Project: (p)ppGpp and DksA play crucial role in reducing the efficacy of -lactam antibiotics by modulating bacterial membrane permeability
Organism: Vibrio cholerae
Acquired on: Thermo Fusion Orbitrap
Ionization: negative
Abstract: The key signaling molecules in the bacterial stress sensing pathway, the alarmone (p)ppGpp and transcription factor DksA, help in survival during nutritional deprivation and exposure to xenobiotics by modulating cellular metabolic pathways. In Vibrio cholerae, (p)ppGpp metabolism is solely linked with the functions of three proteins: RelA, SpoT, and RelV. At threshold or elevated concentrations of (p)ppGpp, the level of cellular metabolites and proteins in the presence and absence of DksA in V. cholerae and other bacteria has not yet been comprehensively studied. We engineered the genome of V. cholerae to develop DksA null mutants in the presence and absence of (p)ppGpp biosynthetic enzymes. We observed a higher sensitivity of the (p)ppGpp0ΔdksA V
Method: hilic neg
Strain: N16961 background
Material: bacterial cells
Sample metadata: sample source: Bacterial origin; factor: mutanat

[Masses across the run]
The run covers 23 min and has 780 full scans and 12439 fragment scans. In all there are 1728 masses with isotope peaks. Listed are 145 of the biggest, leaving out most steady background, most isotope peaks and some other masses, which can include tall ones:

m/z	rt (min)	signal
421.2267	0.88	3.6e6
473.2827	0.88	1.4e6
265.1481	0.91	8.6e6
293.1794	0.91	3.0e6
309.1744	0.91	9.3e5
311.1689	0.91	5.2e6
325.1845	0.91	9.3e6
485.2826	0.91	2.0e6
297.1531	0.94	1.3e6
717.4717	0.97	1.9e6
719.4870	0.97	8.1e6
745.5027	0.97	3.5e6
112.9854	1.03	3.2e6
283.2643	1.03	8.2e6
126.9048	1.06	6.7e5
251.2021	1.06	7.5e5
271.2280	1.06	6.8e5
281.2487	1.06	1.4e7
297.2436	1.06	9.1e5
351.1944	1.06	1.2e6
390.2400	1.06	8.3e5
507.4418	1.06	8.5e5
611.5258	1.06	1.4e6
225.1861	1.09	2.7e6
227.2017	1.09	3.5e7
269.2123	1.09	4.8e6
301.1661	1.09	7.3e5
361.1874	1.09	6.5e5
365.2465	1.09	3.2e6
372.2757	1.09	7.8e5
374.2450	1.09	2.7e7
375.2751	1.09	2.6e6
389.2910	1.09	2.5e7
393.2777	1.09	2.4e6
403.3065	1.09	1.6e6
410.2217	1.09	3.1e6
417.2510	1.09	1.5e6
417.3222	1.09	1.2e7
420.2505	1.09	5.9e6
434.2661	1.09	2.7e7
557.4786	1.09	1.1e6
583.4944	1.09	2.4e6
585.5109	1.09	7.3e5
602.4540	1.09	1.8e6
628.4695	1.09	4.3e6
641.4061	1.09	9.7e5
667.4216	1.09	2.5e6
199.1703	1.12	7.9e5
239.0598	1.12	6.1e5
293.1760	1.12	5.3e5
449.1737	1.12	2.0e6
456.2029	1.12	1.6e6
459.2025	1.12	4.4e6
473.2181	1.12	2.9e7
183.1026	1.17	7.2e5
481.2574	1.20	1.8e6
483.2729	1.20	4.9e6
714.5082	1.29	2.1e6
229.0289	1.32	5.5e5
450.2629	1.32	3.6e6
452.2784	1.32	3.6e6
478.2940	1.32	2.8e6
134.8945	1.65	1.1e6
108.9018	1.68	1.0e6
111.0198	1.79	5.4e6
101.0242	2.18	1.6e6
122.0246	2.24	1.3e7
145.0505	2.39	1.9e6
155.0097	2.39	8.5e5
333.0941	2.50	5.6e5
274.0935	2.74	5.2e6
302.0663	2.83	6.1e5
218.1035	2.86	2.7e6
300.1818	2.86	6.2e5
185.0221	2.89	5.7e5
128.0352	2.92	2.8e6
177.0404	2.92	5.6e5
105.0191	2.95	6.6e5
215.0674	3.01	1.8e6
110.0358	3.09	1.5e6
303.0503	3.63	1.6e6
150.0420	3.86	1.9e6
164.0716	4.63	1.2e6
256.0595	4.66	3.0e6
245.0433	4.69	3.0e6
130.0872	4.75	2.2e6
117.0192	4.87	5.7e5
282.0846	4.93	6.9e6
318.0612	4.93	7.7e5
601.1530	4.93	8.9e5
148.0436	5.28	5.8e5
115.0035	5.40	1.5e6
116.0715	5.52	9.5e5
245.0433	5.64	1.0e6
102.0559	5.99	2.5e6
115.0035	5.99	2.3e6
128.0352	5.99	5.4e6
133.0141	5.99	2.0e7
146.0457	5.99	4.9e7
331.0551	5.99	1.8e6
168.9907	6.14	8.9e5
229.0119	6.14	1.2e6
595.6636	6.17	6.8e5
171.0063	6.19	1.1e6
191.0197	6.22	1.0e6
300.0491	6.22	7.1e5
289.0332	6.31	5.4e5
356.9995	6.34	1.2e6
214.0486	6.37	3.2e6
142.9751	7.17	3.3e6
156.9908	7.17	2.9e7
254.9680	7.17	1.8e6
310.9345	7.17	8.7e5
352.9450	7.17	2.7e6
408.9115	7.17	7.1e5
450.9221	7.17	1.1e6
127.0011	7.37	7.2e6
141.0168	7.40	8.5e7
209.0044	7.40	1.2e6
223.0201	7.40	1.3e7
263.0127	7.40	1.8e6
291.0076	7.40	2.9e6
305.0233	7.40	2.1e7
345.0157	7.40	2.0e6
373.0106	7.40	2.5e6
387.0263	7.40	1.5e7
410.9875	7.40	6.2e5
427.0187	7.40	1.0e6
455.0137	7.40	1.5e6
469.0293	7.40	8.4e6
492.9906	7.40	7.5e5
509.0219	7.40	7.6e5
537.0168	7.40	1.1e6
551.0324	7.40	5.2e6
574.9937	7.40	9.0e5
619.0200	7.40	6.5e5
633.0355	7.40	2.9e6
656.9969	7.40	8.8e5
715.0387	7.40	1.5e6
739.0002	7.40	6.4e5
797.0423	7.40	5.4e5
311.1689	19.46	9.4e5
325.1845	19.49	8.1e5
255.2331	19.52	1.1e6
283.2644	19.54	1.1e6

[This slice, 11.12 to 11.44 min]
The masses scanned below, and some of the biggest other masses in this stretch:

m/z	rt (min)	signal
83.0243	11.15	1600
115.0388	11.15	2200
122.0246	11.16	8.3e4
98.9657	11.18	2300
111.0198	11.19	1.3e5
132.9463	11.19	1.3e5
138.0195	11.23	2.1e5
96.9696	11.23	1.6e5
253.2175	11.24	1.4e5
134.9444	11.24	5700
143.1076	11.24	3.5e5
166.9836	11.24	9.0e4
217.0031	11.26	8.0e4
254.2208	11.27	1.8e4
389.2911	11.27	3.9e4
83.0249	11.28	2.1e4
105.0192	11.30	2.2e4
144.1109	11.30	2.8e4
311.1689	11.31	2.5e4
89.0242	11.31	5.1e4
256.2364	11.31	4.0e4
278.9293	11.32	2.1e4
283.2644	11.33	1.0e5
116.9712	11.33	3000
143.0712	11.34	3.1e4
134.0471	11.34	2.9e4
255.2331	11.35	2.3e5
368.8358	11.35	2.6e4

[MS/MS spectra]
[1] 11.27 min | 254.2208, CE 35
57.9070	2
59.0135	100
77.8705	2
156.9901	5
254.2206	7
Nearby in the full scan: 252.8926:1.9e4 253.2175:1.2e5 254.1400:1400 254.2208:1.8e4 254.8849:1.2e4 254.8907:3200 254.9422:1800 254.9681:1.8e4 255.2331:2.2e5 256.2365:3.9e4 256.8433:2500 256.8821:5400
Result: Composition C16H29O2-; not identified further. The selected precursor is its M+1 isotope peak. The spectrum may be mixed.

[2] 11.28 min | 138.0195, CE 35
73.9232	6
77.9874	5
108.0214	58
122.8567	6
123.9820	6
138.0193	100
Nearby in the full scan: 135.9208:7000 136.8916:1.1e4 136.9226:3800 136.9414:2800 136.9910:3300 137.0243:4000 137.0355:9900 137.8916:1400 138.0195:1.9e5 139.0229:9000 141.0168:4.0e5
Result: Ion C6H4NO3-, likely [M-H]- of C6H5NO3; structure open.

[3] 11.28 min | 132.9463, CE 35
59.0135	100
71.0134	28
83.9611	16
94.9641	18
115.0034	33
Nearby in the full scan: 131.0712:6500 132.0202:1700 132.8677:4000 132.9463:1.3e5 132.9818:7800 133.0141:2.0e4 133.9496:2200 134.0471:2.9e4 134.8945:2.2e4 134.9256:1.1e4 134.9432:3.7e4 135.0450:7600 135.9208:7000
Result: No confident formula. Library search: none.

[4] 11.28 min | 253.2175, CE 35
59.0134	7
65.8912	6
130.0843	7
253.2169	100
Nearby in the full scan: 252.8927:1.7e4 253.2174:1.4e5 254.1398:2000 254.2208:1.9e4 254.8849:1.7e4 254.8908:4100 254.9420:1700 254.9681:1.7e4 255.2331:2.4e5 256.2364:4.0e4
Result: Tentative composition C16H29O2-. This scan alone may not settle the call.

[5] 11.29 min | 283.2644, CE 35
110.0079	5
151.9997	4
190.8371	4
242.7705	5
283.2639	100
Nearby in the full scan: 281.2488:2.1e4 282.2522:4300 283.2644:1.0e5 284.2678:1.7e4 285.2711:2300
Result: Tentative composition C18H35O2-.

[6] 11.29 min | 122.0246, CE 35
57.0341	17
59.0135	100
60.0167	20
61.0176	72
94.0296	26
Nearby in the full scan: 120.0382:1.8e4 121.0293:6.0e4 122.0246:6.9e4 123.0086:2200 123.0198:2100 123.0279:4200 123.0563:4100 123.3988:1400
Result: Ion C6H4NO2-, likely [M-H]- of C6H5NO2; structure open.

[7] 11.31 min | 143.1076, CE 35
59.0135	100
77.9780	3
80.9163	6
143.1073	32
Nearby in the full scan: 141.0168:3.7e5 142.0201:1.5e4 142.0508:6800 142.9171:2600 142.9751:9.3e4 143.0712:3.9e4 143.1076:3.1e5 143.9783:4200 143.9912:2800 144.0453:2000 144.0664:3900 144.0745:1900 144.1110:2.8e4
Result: Ion C8H15O2-, likely [M-H]- of C8H16O2; structure open.
Assigned peaks:
- m/z 143.1073 C8H15O2- precursor
- m/z 59.0135 C2H3O2- (C6H12 lost)
Chance of each structure for C8H16O2 [M-H]-:
- Hexyl acetate, CCCCCCOC(C)=O: 25%
- other: 75%

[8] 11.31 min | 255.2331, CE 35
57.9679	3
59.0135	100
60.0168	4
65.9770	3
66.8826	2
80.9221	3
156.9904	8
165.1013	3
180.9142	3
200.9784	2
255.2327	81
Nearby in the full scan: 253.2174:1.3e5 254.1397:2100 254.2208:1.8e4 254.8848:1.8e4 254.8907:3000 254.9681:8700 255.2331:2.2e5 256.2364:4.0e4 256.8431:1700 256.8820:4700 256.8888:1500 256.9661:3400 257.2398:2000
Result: Ion C16H31O2-, likely [M-H]- of C16H32O2; structure open. This scan alone may not settle the call.
Assigned peaks:
- m/z 255.2327 C16H31O2- precursor
- m/z 59.0135 C2H3O2-
Chance of each structure for C16H32O2 [M-H]-:
- Tetradecyl acetate, CCCCCCCCCCCCCCOC(C)=O: 11%
- tetradecan-2-yl acetate, CCCCCCCCCCCCC(C)OC(C)=O: 3%
- other: 86%

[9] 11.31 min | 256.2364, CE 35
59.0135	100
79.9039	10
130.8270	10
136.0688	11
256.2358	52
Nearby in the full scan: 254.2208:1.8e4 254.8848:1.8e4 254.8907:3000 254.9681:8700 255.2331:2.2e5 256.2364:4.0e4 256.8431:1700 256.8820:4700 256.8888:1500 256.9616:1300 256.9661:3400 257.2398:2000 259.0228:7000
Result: Ion C16H31O2-, likely [M-H]- of C16H32O2; structure open. The selected precursor is its M+1 isotope peak.

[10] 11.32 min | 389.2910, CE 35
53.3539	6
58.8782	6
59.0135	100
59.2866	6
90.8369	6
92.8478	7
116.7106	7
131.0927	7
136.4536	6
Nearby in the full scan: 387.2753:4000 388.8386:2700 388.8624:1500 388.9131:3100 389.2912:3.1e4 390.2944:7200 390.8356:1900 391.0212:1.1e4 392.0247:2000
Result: Composition C21H41O6-; not identified further. This scan alone may not settle the call.
Assigned peaks:
- m/z 59.0135 C2H3O2-

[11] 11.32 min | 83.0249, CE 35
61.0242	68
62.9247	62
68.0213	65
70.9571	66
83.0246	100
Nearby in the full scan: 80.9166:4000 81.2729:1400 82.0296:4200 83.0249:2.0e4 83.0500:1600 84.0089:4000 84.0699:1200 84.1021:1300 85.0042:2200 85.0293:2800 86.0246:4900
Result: Composition C3H3N2O-; not identified further. This scan alone may not settle the call. Much of the strong signal is not assigned to this ion.

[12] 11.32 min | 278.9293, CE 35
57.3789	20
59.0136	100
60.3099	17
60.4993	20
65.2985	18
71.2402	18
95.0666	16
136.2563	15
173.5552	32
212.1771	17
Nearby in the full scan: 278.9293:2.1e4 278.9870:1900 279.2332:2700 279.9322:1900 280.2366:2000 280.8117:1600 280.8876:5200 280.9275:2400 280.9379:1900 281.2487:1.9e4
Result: Probably not a sample metabolite as such: salt cluster ion, C4H6O8ClNaK-. This scan alone may not settle the call.

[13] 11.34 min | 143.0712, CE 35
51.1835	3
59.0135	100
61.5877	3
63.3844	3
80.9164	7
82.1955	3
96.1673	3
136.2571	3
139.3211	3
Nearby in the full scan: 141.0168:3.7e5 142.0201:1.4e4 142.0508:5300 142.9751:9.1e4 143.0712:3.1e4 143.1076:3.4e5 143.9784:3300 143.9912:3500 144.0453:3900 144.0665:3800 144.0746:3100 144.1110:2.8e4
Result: Ion C7H11O3-, likely [M-H]- of C7H12O3; structure open. The spectrum may be mixed.
Assigned peaks:
- m/z 59.0135 C2H3O2- (C5H8O lost)

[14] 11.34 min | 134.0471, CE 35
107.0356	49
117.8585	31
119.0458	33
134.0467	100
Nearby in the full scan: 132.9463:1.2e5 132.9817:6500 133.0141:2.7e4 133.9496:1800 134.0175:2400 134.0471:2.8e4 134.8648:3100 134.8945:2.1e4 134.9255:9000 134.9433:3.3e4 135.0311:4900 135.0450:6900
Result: Tentative composition C5H4N5-.

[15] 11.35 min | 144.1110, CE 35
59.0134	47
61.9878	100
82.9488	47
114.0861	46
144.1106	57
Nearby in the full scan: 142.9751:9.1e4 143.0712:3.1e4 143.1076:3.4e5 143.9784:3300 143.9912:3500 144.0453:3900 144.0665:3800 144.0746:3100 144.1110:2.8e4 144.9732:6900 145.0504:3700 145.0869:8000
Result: Tentative composition C8H15O2-. The selected precursor is its M+1 isotope peak.

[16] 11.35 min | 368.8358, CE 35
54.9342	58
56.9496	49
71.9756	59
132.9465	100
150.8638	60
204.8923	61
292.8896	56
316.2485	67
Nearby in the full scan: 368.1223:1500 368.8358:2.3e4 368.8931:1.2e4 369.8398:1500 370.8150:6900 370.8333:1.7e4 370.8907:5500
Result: Likely inorganic or metal-containing ion.

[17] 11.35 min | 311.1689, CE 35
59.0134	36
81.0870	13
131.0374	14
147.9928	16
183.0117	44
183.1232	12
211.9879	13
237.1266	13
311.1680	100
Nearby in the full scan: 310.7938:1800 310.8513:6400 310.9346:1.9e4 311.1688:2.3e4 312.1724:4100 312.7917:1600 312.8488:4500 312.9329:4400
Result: Tentative composition C17H27O3S-. This scan alone may not settle the call. The spectrum may be mixed.

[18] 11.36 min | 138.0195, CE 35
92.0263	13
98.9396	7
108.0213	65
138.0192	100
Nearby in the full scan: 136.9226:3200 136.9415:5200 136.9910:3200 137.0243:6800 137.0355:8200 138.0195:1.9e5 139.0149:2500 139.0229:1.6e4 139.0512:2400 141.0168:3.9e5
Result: Ion C6H4NO3-, likely [M-H]- of C6H5NO3; structure open.

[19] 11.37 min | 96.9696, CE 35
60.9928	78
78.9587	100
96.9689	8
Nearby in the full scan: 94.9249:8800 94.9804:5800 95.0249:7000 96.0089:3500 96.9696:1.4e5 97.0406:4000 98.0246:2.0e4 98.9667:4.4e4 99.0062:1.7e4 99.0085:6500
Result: Ion CH2ClO3-, likely [M-H]- of CH3ClO3; structure open. This scan alone may not settle the call.
Assigned peaks:
- m/z 96.9689 CH2ClO3- precursor
- m/z 78.9587 CClO2- (H2O lost)
- m/z 60.9928 CHO3- (HCl lost)
Chance of each structure:
- chloromethanetriol, OC(O)(O)Cl as [M-H]-: 28%
- Carbonic acid, O=C(O)O as [M+Cl]-: 4%
- other: 68%

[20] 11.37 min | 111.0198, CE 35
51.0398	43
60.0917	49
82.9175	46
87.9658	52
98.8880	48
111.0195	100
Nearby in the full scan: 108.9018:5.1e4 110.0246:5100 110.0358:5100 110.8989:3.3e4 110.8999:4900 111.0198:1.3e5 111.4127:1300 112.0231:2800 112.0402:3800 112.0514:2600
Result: Likely inorganic or metal-containing ion.

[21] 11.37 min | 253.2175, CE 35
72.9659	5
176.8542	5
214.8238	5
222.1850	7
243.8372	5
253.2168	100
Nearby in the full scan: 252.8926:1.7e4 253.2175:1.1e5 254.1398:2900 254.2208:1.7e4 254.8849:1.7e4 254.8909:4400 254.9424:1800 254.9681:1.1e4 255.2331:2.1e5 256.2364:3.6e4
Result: Tentative composition C16H29O2-.

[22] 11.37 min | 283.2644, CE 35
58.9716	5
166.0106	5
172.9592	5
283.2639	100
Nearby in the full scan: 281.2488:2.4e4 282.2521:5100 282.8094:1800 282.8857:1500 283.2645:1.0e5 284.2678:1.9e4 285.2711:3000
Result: Tentative composition C18H35O2-.

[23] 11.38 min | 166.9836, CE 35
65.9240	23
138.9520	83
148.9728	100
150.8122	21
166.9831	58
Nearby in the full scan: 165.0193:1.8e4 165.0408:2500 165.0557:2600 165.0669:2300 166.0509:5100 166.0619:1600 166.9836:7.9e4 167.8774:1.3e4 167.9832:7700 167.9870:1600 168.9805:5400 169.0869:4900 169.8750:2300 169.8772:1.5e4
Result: Likely inorganic or metal-containing ion.

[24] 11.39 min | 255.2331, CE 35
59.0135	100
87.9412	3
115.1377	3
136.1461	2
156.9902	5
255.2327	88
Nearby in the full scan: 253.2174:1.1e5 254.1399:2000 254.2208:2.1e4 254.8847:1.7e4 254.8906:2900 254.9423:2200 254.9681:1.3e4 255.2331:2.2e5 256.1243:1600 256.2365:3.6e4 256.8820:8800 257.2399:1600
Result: Ion C16H31O2-, likely [M-H]- of C16H32O2; structure open.
Assigned peaks:
- m/z 255.2327 C16H31O2- precursor
- m/z 59.0135 C2H3O2-
Chance of each structure for C16H32O2 [M-H]-:
- Tetradecyl acetate, CCCCCCCCCCCCCCOC(C)=O: 23%
- tetradecan-2-yl acetate, CCCCCCCCCCCCC(C)OC(C)=O: 4%
- other: 73%

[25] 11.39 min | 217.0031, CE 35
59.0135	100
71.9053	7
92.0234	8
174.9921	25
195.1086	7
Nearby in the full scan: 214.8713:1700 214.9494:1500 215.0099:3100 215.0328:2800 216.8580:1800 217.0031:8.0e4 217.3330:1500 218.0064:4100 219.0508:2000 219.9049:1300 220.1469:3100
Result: Precursor loses C2H2O to 174.9921. Formula candidates: C4H11O6P2-, score 0.15. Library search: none.

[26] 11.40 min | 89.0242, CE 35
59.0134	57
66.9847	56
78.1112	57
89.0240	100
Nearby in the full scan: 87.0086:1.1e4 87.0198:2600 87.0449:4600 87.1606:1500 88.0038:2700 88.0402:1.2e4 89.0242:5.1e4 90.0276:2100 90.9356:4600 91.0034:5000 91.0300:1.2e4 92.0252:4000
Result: Tentative composition C3H5O3-. This scan alone may not settle the call.

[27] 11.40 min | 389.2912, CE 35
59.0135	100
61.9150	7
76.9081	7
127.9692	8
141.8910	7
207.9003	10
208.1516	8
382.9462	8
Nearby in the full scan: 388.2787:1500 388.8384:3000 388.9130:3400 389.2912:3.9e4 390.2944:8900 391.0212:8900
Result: Tentative composition C21H41O6-.
Assigned peaks:
- m/z 59.0135 C2H3O2-

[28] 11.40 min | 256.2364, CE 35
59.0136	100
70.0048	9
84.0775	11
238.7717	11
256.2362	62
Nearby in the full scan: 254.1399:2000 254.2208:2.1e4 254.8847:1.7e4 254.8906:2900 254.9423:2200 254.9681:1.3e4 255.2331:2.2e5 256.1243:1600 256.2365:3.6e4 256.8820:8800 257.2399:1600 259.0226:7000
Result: Composition C16H31O2-; not identified further. The selected precursor is its M+1 isotope peak.

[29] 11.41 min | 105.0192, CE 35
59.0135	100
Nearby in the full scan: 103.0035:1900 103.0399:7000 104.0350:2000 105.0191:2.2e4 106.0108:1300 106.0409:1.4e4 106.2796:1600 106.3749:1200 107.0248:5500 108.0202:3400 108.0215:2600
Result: Composition C3H5O4-; not identified further. This scan alone may not settle the call.
Assigned peaks:
- m/z 59.0135 C2H3O2- (CH2O2 lost)

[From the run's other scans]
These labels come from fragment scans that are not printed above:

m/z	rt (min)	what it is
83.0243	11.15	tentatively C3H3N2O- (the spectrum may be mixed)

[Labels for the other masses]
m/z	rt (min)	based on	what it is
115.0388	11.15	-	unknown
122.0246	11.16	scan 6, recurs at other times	probably C6H5NO2 [M-H]- (perhaps background, or a peak's tail)
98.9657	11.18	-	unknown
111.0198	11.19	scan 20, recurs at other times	probably an inorganic or metal-containing ion (perhaps background, or a peak's tail)
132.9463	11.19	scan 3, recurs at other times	unknown (perhaps background, or a peak's tail)
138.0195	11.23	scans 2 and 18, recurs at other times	probably C6H5NO3 [M-H]- (perhaps background, or a peak's tail)
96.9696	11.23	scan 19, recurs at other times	probably CH3ClO3 [M-H]- (perhaps background, or a peak's tail)
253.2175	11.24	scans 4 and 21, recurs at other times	tentatively C16H29O2- (perhaps background, or a peak's tail)
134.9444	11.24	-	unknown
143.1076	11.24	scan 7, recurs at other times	probably C8H16O2 [M-H]- (perhaps background, or a peak's tail)
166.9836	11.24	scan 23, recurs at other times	probably an inorganic or metal-containing ion (perhaps background, or a peak's tail)
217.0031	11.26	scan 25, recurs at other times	unknown (perhaps background, or a peak's tail)
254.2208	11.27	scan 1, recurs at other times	perhaps an isotope peak of C16H29O2- (perhaps background, or a peak's tail)
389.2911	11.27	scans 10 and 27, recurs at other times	probably C21H41O6- (perhaps background, or a peak's tail)
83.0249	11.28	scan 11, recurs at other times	probably C3H3N2O- (the spectrum may be mixed) (perhaps background, or a peak's tail)
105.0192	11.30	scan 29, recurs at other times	probably C3H5O4- (perhaps background, or a peak's tail)
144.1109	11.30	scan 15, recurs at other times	perhaps an isotope peak of C8H15O2- (perhaps background, or a peak's tail)
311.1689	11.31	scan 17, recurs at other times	tentatively C17H27O3S- (the spectrum may be mixed) (perhaps background, or a peak's tail)
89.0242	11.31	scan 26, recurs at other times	tentatively C3H5O3- (perhaps background, or a peak's tail)
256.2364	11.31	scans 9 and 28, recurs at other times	perhaps an isotope peak of C16H31O2- (perhaps background, or a peak's tail)
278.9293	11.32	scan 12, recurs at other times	probably a salt cluster ion (perhaps background, or a peak's tail)
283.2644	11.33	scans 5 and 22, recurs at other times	tentatively C18H35O2- (perhaps background, or a peak's tail)
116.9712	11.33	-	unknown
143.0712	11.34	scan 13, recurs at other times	probably C7H12O3 [M-H]- (the spectrum may be mixed) (perhaps background, or a peak's tail)
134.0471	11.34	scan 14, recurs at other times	tentatively C5H4N5- (perhaps background, or a peak's tail)
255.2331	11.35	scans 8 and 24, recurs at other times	probably C16H32O2 [M-H]- (perhaps background, or a peak's tail)
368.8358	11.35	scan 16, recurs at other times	probably an inorganic or metal-containing ion (perhaps background, or a peak's tail)